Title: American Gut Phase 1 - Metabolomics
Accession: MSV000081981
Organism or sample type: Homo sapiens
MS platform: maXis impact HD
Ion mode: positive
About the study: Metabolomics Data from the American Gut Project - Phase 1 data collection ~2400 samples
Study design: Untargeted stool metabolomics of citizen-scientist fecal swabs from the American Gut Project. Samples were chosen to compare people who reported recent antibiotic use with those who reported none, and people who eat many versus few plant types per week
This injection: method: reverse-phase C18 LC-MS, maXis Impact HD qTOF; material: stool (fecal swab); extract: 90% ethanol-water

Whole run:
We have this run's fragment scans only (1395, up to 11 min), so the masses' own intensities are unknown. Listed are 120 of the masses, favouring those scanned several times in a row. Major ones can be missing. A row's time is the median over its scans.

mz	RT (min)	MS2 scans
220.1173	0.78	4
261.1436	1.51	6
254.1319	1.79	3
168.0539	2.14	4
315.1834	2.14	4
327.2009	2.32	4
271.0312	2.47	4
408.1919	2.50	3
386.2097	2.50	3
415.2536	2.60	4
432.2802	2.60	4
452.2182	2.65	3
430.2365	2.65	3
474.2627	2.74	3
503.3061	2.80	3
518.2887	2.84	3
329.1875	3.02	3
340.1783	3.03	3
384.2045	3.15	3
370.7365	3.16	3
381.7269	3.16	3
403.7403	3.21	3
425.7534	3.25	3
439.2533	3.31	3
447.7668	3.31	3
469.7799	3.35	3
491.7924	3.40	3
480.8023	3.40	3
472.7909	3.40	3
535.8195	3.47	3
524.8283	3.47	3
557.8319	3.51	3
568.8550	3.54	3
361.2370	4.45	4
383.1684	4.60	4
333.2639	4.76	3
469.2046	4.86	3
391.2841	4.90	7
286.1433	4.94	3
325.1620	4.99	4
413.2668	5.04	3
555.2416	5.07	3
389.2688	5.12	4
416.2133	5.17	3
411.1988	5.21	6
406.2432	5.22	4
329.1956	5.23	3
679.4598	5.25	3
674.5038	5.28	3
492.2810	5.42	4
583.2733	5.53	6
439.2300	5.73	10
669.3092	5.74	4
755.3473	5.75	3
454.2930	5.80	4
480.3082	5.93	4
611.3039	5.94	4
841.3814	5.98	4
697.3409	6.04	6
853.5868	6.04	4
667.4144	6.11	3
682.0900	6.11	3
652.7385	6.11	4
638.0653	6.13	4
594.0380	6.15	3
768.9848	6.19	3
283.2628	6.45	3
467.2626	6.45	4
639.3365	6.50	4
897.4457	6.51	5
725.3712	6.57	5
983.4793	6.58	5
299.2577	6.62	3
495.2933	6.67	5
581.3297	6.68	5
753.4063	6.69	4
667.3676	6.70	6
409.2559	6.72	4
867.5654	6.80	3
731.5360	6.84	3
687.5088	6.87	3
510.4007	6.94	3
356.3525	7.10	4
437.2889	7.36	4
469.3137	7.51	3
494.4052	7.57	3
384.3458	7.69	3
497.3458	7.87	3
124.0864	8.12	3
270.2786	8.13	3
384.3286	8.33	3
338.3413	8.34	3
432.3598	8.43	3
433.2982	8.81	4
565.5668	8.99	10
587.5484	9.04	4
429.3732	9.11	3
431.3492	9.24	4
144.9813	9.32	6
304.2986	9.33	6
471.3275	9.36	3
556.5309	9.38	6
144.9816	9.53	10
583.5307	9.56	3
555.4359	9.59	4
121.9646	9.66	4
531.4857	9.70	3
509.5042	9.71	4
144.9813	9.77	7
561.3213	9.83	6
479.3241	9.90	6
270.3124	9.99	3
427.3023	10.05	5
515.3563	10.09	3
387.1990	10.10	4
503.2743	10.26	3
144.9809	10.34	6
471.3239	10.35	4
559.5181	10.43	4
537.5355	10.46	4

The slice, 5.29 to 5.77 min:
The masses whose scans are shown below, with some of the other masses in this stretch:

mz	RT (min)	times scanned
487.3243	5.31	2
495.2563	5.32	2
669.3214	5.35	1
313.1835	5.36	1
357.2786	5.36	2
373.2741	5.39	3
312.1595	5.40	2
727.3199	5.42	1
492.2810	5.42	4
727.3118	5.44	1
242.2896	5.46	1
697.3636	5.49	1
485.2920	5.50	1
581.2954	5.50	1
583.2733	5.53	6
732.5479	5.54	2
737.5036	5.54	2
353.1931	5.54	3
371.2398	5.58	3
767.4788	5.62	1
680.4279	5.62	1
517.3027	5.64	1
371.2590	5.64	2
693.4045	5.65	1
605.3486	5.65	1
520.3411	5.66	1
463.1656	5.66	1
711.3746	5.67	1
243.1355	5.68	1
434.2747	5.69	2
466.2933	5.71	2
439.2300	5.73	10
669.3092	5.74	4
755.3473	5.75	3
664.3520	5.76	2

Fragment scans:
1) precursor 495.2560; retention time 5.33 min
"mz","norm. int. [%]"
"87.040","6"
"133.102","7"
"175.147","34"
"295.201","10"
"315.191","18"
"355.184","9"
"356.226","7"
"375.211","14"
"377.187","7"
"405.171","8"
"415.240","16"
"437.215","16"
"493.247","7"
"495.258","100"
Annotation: Best ion formula, uncertain: C24H40NaO9+. A better scan would help confirm this.

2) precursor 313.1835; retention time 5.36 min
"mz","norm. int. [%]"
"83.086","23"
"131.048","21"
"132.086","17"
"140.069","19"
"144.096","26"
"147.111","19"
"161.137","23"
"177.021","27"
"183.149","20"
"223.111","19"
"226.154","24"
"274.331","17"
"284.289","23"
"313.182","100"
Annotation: Best ion formula, uncertain: C17H29O3S+. A better scan would help confirm this. Some main peaks are unassigned, so the spectrum may be mixed.

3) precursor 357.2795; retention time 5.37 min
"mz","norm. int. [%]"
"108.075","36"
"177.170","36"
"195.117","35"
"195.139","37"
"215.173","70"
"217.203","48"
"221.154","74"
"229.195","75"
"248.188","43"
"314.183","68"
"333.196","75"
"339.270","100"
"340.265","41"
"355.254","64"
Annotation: Best ion formula, uncertain: C24H37O2+.

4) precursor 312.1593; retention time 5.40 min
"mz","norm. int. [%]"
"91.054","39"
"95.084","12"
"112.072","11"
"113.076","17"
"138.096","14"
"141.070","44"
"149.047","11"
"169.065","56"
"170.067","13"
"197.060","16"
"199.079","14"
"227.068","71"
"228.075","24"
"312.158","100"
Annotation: Ion formula C19H22NO3+; adduct and structure open. (p = 0.98). Likely class: Benzodioxoles.
Peak assignments:
- 91.054 = C7H7+
- 95.084 = C7H11+
- 141.070 = C11H9+
- 149.047 = C8H7NO2+•
- 169.065 = C12H9O+
- 197.060 = C13H9O2+
- 312.158 = precursor

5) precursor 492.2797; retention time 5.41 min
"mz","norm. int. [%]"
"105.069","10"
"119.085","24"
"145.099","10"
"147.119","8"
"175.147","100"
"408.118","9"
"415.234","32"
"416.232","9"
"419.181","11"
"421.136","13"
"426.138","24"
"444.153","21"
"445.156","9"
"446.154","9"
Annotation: Ion formula C23H42NO10+; adduct and structure open. A better scan would help confirm this.

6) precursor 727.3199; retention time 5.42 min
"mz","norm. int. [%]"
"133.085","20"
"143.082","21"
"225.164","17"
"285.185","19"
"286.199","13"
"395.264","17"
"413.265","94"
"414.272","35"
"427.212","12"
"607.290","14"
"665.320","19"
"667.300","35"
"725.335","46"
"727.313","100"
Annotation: Neutral losses: C2H4O2 to 667.300. Formula: undetermined. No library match.

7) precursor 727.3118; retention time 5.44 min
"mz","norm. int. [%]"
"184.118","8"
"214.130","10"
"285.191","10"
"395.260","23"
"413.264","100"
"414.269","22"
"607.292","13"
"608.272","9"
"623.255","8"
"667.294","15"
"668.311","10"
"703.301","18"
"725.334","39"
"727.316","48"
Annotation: Best ion formula, uncertain: C33H52NaO16+. A better scan would help confirm this. (p = 0.71).
Peak assignments:
- 413.264 = C24H38NaO4+
- 623.255 = C27H43O16+
- 727.316 = precursor

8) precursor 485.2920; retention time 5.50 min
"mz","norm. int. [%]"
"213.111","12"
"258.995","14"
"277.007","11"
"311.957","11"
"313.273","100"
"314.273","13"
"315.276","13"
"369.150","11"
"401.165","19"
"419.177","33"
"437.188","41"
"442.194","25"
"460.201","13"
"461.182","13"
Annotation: Best ion formula, uncertain: C26H45O6S+. Some main peaks are unassigned, so the spectrum may be mixed.

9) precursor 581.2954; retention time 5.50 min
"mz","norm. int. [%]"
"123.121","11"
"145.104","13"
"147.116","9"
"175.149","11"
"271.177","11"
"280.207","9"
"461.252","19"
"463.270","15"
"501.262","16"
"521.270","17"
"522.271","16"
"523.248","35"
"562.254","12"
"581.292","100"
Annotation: Best ion formula, uncertain: C28H46NaO11+. A better scan would help confirm this.

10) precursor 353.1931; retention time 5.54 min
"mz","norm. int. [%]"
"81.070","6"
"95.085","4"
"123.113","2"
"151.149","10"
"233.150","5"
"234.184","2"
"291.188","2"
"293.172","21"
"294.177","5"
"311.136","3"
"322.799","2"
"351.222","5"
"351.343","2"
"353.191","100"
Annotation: Best ion formula, uncertain: C17H30NaO6+. (p = 0.82).
Peak assignments:
- 81.070 = C6H9+
- 95.085 = C7H11+
- 151.149 = C11H19+
- 233.150 = C13H22NaO2+
- 293.172 = C15H26NaO4+ loss of C2H4O2
- 353.191 = precursor

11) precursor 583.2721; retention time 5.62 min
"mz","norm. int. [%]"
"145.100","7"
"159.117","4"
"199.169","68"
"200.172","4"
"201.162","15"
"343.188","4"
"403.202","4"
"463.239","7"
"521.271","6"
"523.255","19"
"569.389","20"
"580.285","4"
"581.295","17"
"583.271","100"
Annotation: Best ion formula, uncertain: C27H44NaO12+. (p = 0.58).
Peak assignments:
- 145.100 = C11H13+
- 159.117 = C12H15+
- 199.169 = C12H23O2+
- 343.188 = C19H28NaO4+
- 521.271 = C26H42NaO9+ loss of CH2O3
- 523.255 = C27H39O10+
- 583.271 = precursor

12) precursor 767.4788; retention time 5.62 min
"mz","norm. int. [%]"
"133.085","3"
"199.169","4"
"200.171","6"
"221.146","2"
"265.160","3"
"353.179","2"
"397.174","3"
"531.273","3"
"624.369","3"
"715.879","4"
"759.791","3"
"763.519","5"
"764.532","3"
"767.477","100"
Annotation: Best ion formula, uncertain: C36H72NaO15+. A better scan would help confirm this.

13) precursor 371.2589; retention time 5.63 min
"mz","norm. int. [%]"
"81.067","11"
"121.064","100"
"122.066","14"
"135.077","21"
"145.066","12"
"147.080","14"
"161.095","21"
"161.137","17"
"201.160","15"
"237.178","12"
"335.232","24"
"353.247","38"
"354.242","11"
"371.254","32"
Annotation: Best ion formula, uncertain: C24H35O3+. (p = 0.88).
Peak assignments:
- 121.064 = C8H9O+
- 147.080 = C10H11O+
- 161.095 = C11H13O+
- 353.247 = C24H33O2+ loss of H2O

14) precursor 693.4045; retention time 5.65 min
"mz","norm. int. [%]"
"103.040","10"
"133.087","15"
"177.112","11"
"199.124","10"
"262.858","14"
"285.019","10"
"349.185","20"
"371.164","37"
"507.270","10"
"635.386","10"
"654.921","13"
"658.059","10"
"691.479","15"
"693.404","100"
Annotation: Best ion formula, uncertain: C32H62NaO14+. Another ion of the same compound would help confirm this.

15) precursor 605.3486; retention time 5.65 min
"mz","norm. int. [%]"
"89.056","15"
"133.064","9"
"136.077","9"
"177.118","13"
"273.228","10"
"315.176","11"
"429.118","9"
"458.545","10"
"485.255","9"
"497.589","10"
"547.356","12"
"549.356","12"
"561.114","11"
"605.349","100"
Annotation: Ion formula C28H54NaO12+; adduct and structure open. A better scan would help confirm this.

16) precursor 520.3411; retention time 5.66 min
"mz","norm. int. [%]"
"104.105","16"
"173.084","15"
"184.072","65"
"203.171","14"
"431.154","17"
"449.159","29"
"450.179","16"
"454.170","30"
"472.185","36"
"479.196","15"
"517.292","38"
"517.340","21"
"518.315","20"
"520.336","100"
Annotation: Best ion formula, uncertain: C26H51NO7P+. Some main peaks are unassigned, so the spectrum may be mixed.

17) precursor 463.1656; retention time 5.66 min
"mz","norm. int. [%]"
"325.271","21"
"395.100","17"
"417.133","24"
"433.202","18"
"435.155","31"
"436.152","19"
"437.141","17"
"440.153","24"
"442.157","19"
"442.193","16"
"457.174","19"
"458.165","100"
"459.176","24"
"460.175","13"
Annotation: Neutral losses: HCN to 436.152. Formula: undetermined. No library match.

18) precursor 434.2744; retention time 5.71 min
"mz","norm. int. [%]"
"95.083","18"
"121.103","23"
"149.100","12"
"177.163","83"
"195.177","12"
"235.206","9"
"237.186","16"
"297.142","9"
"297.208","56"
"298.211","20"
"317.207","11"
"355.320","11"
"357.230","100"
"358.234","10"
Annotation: Ion formula C21H40NO8+; adduct and structure open. A better scan would help confirm this.

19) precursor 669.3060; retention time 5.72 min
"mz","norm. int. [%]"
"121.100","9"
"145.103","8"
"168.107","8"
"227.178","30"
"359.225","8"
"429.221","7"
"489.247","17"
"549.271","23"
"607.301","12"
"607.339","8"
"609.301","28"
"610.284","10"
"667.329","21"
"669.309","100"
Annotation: Ion formula C31H50NaO14+; adduct and structure open. A better scan would help confirm this.

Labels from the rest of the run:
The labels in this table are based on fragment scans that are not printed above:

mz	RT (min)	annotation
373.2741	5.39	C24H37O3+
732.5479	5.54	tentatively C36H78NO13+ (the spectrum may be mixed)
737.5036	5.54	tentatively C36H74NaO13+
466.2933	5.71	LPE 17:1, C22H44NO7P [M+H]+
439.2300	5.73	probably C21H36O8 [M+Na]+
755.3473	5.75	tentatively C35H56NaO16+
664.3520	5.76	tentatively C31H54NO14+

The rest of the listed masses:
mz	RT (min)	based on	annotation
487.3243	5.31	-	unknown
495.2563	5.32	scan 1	tentatively C24H40NaO9+
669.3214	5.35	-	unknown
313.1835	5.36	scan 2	tentatively C17H29O3S+ (the spectrum may be mixed)
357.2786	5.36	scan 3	tentatively C24H37O2+
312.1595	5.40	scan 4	C19H22NO3+
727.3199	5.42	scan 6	unknown
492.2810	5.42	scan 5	probably C23H42NO10+
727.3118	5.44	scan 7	tentatively C33H52NaO16+
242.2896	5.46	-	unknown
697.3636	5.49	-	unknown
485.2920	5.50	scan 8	tentatively C26H45O6S+ (the spectrum may be mixed)
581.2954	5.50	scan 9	tentatively C28H46NaO11+
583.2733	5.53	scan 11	tentatively C27H44NaO12+
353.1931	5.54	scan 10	tentatively C17H30NaO6+
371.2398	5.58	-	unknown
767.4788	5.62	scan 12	tentatively C36H72NaO15+
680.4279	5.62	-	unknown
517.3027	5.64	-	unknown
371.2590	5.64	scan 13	tentatively C24H35O3+
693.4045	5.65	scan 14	tentatively C32H62NaO14+
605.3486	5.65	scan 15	probably C28H54NaO12+
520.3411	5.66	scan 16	tentatively C26H51NO7P+ (the spectrum may be mixed)
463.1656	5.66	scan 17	unknown
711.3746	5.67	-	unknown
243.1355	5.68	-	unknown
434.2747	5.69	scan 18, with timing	probably [M+NH4]+ of the molecule that gives 439.2300 (C21H36O8)
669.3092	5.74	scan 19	probably C31H50NaO14+

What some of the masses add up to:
- At 5.73 min, 2 masses probably come from one molecule, C21H36O8: 439.2300 [M+Na]+ and 434.2747 [M+NH4]+.